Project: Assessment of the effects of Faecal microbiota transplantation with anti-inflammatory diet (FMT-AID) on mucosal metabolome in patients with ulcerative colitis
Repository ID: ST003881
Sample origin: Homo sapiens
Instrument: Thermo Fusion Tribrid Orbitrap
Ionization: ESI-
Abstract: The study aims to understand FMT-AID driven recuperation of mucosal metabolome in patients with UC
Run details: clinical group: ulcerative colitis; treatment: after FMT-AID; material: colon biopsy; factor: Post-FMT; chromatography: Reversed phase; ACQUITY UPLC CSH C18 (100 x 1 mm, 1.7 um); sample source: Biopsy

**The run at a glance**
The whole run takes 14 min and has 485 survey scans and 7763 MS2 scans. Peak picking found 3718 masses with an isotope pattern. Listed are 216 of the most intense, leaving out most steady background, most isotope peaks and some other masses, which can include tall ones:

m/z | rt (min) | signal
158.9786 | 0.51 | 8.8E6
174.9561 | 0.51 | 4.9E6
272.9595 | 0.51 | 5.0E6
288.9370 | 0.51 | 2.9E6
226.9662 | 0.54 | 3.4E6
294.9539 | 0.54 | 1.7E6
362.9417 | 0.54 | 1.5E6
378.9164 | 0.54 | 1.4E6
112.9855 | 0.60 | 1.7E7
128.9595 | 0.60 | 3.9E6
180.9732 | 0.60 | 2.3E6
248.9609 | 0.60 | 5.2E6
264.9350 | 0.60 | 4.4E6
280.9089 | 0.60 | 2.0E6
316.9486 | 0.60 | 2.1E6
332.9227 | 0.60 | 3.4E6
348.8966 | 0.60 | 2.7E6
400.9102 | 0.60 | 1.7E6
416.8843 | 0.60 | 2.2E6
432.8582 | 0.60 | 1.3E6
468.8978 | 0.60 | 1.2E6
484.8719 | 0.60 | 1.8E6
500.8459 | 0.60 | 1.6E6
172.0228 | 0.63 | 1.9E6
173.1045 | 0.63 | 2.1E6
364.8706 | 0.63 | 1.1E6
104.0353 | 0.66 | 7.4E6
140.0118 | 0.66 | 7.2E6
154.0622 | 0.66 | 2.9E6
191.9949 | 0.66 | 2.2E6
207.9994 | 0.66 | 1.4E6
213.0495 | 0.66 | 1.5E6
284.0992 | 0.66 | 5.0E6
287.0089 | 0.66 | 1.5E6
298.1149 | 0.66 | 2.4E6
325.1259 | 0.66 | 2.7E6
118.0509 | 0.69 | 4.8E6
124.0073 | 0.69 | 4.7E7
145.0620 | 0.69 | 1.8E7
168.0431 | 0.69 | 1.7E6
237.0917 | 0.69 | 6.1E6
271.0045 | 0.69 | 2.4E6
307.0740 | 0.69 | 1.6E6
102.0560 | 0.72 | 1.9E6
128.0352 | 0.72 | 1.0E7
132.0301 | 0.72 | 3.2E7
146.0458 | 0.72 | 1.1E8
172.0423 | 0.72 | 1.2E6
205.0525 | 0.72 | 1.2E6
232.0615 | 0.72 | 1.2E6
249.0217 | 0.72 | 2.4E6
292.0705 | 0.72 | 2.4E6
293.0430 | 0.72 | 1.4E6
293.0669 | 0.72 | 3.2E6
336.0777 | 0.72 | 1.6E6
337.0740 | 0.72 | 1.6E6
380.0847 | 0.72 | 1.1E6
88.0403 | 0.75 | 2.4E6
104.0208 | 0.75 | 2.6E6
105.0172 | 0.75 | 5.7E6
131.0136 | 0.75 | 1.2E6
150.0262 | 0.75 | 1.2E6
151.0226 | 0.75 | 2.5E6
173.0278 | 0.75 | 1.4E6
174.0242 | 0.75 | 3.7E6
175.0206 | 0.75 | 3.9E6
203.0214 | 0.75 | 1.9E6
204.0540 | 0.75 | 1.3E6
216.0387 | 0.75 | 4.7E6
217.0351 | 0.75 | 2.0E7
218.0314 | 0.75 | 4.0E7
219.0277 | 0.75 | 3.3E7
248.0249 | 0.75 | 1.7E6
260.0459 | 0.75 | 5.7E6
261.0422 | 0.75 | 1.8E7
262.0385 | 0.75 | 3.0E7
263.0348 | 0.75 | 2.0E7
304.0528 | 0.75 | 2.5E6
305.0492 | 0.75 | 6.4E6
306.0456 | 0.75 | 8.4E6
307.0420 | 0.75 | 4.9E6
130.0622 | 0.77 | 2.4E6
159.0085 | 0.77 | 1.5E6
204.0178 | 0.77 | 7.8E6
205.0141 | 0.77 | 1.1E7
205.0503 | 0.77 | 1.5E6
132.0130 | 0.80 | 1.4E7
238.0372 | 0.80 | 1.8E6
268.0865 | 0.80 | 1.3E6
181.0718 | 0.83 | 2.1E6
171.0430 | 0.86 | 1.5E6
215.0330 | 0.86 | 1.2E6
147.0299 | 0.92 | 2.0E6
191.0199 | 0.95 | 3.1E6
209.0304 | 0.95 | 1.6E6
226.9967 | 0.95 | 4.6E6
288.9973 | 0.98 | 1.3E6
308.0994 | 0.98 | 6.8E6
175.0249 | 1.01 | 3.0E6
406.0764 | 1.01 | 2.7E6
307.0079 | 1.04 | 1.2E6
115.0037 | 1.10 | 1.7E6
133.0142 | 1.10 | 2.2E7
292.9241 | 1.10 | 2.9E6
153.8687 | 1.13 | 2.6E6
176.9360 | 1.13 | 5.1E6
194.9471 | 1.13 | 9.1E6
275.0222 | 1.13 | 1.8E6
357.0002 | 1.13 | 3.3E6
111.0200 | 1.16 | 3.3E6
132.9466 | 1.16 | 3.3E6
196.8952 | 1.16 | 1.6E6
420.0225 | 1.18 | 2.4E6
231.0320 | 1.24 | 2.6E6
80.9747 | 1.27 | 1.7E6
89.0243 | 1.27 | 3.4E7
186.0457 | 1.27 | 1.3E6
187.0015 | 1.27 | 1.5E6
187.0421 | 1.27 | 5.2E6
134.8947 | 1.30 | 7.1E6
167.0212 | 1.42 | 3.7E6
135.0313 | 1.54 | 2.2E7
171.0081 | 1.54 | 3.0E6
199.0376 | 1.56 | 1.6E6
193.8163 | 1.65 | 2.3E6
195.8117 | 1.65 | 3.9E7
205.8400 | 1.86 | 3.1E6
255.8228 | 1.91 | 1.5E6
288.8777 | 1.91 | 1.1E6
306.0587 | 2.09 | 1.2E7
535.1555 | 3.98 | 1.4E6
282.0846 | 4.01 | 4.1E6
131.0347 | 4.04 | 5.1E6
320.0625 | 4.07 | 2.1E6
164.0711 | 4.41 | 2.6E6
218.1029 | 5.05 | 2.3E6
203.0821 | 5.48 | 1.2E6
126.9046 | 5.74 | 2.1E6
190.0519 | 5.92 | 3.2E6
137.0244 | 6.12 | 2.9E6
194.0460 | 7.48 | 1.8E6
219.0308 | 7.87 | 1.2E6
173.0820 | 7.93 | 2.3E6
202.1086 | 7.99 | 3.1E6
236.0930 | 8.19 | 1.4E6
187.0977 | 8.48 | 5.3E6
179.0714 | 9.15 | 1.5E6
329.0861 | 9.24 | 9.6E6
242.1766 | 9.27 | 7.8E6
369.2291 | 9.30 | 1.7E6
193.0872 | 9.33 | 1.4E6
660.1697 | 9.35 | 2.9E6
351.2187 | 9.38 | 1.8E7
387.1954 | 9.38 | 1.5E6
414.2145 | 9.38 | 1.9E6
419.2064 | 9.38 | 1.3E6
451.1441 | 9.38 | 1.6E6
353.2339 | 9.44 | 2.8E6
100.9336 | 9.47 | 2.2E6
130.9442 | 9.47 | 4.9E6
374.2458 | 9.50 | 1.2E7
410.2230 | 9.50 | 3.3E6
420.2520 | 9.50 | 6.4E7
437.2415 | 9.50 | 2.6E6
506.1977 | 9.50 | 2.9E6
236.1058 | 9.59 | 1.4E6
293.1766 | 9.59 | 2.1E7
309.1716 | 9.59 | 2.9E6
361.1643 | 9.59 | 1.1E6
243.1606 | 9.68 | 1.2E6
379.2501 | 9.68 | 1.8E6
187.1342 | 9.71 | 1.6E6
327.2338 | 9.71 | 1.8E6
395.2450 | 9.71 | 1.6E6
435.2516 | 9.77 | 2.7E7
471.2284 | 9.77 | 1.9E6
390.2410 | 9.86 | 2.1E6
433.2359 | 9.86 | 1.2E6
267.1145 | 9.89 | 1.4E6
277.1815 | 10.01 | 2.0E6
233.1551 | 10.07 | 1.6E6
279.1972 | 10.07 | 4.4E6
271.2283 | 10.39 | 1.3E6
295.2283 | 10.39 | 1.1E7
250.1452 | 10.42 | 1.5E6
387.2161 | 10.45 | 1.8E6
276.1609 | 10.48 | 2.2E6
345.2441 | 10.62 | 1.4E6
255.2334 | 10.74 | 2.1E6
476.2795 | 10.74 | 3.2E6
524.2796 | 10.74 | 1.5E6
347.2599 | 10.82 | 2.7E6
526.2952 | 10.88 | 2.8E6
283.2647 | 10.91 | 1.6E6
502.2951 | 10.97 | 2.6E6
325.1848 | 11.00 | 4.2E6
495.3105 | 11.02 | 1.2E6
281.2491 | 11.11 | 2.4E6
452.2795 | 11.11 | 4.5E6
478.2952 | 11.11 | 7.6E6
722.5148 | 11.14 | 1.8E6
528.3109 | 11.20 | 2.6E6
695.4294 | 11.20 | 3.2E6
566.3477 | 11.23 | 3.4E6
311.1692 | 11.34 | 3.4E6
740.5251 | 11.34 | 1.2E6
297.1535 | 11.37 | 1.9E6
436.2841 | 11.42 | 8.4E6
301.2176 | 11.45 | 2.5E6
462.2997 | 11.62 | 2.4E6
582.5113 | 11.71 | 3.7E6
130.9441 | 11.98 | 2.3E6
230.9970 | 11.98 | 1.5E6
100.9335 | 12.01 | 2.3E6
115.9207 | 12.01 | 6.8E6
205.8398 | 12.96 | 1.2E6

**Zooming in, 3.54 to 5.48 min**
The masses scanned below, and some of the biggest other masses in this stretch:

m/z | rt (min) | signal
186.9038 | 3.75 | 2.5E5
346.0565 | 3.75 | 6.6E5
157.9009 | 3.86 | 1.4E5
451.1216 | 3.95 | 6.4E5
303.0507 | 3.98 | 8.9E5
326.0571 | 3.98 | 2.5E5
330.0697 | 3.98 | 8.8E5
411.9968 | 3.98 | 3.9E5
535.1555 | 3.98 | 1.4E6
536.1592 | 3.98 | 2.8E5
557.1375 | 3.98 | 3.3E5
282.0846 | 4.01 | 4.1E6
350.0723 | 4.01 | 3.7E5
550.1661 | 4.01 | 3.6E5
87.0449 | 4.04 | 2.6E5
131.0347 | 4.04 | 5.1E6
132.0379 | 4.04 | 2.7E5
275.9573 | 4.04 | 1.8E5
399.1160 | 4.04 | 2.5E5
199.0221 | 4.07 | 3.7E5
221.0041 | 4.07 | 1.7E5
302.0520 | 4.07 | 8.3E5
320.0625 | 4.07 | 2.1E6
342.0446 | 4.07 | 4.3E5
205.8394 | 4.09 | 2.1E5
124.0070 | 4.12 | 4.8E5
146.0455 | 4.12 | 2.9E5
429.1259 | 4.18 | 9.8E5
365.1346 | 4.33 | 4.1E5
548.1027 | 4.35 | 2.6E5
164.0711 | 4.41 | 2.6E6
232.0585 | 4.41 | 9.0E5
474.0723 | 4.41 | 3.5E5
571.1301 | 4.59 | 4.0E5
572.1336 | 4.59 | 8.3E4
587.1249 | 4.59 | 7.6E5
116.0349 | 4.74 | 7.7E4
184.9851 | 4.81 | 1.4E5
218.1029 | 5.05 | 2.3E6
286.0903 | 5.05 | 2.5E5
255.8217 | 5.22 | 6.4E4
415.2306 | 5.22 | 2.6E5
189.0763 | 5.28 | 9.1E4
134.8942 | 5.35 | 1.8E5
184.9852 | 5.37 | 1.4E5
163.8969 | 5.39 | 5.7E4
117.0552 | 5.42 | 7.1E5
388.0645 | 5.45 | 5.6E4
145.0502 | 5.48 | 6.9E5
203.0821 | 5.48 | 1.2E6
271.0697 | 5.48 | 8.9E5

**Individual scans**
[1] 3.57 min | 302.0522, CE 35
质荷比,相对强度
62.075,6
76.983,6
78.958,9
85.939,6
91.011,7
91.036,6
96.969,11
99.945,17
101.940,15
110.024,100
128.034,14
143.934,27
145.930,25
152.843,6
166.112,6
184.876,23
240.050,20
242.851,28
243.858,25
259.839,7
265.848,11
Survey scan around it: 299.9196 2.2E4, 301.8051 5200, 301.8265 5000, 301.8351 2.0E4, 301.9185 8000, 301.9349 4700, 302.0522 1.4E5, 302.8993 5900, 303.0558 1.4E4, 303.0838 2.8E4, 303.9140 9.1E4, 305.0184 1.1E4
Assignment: Reads as inorganic or metal-containing ion.

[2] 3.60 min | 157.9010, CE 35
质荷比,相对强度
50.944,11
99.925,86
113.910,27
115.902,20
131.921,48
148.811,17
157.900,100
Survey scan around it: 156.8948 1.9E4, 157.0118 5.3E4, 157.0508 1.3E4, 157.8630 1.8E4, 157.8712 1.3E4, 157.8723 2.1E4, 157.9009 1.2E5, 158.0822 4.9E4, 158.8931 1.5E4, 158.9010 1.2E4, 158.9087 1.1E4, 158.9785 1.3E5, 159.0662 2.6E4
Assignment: Reads as inorganic or metal-containing ion. The spectrum may be mixed.

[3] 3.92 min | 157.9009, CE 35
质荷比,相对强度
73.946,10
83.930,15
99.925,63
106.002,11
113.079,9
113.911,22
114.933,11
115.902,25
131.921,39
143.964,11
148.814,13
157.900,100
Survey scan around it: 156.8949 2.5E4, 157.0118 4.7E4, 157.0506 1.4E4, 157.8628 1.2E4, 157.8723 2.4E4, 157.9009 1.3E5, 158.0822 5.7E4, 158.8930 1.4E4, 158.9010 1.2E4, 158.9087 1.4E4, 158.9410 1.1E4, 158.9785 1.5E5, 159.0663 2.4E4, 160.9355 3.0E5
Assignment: Reads as inorganic or metal-containing ion.

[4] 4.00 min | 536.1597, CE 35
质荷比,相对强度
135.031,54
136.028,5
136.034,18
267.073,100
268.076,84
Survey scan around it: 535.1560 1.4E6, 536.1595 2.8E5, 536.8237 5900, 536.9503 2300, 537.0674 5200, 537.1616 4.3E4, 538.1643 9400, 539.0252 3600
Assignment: The ion is C20H23N8O10-. What was isolated is the M+1 isotope of that ion.

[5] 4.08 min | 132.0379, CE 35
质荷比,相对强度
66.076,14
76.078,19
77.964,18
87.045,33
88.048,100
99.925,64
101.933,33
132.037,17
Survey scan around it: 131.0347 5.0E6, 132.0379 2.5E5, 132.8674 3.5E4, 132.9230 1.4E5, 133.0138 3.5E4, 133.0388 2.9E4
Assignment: Losses from the precursor: CO2 to 88.048.

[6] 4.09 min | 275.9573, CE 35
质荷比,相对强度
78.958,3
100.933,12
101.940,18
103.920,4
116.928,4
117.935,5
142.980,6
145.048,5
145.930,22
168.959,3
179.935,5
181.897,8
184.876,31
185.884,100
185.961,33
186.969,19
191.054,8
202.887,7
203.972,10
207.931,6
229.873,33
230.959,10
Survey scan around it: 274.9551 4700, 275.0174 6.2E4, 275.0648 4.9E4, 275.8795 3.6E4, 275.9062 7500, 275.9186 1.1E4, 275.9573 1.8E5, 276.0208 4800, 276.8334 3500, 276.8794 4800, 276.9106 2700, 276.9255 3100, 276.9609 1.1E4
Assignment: Reads as inorganic or metal-containing ion.

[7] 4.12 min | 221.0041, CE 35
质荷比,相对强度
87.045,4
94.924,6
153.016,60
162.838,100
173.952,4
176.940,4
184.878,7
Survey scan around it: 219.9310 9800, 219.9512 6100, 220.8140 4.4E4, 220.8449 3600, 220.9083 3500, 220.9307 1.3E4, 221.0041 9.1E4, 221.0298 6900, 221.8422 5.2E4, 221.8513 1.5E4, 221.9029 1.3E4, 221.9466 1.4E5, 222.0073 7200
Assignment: Reads as inorganic or metal-containing ion.

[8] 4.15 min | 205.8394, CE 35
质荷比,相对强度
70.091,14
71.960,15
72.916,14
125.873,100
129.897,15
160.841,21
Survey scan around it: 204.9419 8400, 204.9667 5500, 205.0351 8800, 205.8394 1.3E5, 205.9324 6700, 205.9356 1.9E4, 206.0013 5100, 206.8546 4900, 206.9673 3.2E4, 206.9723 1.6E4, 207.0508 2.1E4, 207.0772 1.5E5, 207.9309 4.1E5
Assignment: Reads as inorganic or metal-containing ion.

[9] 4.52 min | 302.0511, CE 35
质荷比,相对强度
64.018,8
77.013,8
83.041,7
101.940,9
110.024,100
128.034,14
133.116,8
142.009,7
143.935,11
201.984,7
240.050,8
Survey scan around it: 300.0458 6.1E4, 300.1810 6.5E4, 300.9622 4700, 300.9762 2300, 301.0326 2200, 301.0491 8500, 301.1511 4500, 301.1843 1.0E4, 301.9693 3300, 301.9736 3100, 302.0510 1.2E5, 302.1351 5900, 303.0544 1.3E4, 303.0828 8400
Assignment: Ranked ion formulas (unconfirmed): C11H12NO9- 0.47.

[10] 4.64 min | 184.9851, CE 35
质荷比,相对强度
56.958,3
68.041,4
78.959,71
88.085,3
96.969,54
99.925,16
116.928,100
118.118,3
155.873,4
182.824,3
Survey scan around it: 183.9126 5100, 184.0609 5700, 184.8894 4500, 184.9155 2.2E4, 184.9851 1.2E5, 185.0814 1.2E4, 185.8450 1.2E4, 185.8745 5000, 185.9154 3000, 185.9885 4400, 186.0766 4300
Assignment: The ion is C3H6O7P-.

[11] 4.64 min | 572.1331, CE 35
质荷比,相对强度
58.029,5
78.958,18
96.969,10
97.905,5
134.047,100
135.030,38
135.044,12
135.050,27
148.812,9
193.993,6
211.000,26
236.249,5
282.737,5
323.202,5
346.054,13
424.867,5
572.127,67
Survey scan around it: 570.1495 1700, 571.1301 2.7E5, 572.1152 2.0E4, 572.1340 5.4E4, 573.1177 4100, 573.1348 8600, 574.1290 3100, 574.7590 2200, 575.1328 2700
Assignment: [M-H]- of C19H25N8O11P; a weak lead is Nc1ccn(C2OC(COP(=O)(O)OC3C(CO)OC(n4cnc5c(N)ncnc54)C3O)C(O)C2O)c(=O)n1 or something close to it. Class: Pyrimidine nucleotides. What was isolated is the M+1 isotope of that ion.

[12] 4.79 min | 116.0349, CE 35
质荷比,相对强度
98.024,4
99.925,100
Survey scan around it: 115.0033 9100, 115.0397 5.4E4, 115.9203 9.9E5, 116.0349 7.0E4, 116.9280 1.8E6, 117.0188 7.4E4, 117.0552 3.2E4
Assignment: The ion is C4H6NO3-. This scan alone may not settle the call. Some main peaks are unassigned, so the spectrum may be mixed. The spectrum may be mixed.

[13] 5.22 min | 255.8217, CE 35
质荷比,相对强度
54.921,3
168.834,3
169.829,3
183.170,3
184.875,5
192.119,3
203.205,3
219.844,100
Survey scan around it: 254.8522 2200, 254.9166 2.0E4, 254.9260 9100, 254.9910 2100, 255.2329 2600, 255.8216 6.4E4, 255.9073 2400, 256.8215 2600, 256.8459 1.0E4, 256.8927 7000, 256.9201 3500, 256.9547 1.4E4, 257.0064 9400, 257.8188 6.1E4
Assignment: Reads as inorganic or metal-containing ion. This scan alone may not settle the call.

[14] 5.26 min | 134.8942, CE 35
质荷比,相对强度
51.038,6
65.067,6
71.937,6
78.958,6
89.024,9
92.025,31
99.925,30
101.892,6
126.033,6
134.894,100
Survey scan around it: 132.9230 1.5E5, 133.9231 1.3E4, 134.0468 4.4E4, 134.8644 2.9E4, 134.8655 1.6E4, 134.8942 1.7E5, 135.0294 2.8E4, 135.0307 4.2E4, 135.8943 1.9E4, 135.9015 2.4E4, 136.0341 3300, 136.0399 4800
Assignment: Reads as inorganic or metal-containing ion. This scan alone may not settle the call.

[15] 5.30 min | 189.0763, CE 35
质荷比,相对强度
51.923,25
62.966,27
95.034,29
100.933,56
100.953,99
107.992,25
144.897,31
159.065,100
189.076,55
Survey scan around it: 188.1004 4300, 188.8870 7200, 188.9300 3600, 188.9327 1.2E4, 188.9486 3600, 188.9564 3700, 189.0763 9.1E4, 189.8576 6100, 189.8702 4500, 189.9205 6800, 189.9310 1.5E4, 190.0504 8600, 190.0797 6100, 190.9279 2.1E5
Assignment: Losses from the precursor: CH2O to 159.065. Best ion formula, uncertain: C8H13O5-. This scan alone may not settle the call. Some main peaks are unassigned, so the spectrum may be mixed.

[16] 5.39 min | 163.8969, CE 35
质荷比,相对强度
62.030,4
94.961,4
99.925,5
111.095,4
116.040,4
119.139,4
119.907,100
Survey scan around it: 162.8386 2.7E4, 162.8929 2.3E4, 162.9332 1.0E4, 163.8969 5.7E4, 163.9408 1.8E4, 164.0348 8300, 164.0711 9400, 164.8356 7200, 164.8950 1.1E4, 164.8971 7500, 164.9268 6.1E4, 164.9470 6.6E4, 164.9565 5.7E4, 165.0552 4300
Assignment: Reads as inorganic or metal-containing ion.

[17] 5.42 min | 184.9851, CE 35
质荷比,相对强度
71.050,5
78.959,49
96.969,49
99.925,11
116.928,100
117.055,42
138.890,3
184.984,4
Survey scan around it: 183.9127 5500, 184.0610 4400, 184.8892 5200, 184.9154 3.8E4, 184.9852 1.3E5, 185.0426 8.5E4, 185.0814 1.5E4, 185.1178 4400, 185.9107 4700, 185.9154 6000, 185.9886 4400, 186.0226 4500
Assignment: Best ion formula, uncertain: C3H6O7P-. The call may need more than this one scan. Some main peaks are unassigned, so the spectrum may be mixed. The spectrum may be mixed.

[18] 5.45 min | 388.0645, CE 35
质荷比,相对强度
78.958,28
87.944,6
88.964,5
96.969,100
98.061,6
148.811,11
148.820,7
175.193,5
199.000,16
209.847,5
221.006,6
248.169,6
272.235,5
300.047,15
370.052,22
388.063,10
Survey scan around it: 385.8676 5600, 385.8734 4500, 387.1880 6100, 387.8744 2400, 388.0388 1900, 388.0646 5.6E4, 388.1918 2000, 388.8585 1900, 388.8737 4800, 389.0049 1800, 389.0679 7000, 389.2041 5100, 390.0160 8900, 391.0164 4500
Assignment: Losses from the precursor: H2O to 370.052. Peaks explained: 370.052 C11H17NO11P-, 96.969 H2O4P-, 78.958 O3P-. [M-H]- of C11H20NO12P; best candidate, uncertain: 5-N-Acetyl-9-O-phospho-neuraminic acid, CC(=O)NC1C(O)CC(O)(C(=O)O)OC1C(O)C(O)COP(=O)(O)O. Class: Organooxygen compounds.
Possible structures for C11H20NO12P [M-H]- (probability): 5-N-Acetyl-9-O-phospho-neuraminic acid, CC(=O)NC1C(O)CC(O)(C(=O)O)OC1C(O)C(O)COP(=O)(O)O, p=67%; CC(=O)NC(C(O)CC(=O)C(=O)O)C(O)C(O)C(O)COP(=O)(O)O, p=14%; other, p=19%

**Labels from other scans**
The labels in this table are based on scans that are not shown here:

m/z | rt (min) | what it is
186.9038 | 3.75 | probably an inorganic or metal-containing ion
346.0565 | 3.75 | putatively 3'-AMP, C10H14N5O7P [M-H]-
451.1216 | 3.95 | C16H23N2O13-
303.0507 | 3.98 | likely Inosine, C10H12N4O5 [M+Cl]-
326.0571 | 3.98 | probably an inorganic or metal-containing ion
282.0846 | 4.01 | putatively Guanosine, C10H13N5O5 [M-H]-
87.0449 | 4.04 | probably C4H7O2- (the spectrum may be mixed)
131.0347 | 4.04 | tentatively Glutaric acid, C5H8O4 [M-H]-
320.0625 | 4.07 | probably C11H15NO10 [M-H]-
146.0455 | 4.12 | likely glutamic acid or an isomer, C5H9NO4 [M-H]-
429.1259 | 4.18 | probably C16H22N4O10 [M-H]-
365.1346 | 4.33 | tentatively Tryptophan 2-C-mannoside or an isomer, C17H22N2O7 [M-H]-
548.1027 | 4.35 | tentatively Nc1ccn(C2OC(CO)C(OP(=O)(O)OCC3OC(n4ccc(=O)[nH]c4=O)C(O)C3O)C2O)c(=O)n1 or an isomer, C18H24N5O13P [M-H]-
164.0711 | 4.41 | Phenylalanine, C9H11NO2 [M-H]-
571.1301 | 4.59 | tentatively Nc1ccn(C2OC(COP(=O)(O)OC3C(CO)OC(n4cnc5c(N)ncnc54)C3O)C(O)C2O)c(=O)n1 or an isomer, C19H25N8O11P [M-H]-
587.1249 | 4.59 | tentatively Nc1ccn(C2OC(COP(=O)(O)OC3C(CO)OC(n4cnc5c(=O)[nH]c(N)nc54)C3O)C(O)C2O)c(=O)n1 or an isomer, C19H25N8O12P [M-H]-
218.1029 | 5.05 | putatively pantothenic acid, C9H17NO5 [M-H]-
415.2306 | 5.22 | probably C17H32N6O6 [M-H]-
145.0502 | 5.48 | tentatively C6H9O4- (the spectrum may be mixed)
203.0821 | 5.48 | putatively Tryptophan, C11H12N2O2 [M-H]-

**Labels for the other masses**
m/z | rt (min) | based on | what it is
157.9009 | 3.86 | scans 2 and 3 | probably an inorganic or metal-containing ion
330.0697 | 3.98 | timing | probably [M+NO3]- of the molecule that gives 303.0507 (likely Inosine)
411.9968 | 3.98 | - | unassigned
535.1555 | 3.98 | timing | probably [2M-H]- of the molecule that gives 303.0507 (likely Inosine)
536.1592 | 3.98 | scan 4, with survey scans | probably an isotope peak of 535.1555
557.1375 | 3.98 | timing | probably [2M+Na-2H]- of the molecule that gives 303.0507 (likely Inosine)
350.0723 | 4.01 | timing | probably [M-H+HCOONa]- of the molecule that gives 282.0846 (putatively Guanosine)
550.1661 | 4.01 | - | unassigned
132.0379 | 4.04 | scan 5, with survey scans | probably an isotope peak of 131.0347
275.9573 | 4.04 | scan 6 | probably an inorganic or metal-containing ion
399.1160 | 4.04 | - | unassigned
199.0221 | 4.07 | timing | probably [M-H+HCOONa]- of the molecule that gives 131.0347 (tentatively Glutaric acid)
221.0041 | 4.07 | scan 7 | probably an inorganic or metal-containing ion
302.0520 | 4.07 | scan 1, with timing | probably [M-H-H2O]- of the molecule that gives 320.0625 (C11H15NO10)
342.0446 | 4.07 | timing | probably [M+Na-2H]- of the molecule that gives 320.0625 (C11H15NO10)
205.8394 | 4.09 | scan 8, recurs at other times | probably an inorganic or metal-containing ion (perhaps background, or a peak's tail)
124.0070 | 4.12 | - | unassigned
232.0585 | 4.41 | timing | probably [M-H+HCOONa]- of the molecule that gives 164.0711 (Phenylalanine)
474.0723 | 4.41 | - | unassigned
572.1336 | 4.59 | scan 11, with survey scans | probably an isotope peak of 571.1301
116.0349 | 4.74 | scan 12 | probably C4H6NO3- (the spectrum may be mixed)
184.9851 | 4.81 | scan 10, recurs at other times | C3H6O7P- (perhaps background, or a peak's tail)
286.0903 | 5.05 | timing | probably [M-H+HCOONa]- of the molecule that gives 218.1029 (putatively pantothenic acid)
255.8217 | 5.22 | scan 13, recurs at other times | probably an inorganic or metal-containing ion (perhaps background, or a peak's tail)
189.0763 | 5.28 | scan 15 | tentatively C8H13O5- (the spectrum may be mixed)
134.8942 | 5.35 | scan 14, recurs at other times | probably an inorganic or metal-containing ion (perhaps background, or a peak's tail)
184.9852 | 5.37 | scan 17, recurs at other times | tentatively C3H6O7P- (the spectrum may be mixed) (perhaps background, or a peak's tail)
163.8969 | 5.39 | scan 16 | probably an inorganic or metal-containing ion
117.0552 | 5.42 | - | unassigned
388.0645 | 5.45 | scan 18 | tentatively 5-N-Acetyl-9-O-phospho-neuraminic acid, C11H20NO12P [M-H]-
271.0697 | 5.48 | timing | probably [M-H+HCOONa]- of the molecule that gives 203.0821 (putatively Tryptophan)

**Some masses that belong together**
- At 3.98 min, 4 masses probably come from one molecule, likely Inosine (C10H12N4O5): 303.0507 [M+Cl]-, 330.0697 [M+NO3]-, 535.1555 [2M-H]- and 557.1375 [2M+Na-2H]-.
- At 4.01 min, 2 masses probably come from one molecule, putatively Guanosine (C10H13N5O5): 282.0846 [M-H]- and 350.0723 [M-H+HCOONa]-.
- At 4.04 min, 2 masses probably come from one molecule, tentatively Glutaric acid (C5H8O4): 131.0347 [M-H]- and 199.0221 [M-H+HCOONa]-.
- At 4.07 min, 3 masses probably come from one molecule, C11H15NO10: 320.0625 [M-H]-, 342.0446 [M+Na-2H]- and 302.0520 [M-H-H2O]-.
- At 4.41 min, 2 masses probably come from one molecule, Phenylalanine (C9H11NO2): 164.0711 [M-H]- and 232.0585 [M-H+HCOONa]-.
- At 5.05 min, 2 masses probably come from one molecule, putatively pantothenic acid (C9H17NO5): 218.1029 [M-H]- and 286.0903 [M-H+HCOONa]-.
- At 5.48 min, 2 masses probably come from one molecule, putatively Tryptophan (C11H12N2O2): 203.0821 [M-H]- and 271.0697 [M-H+HCOONa]-.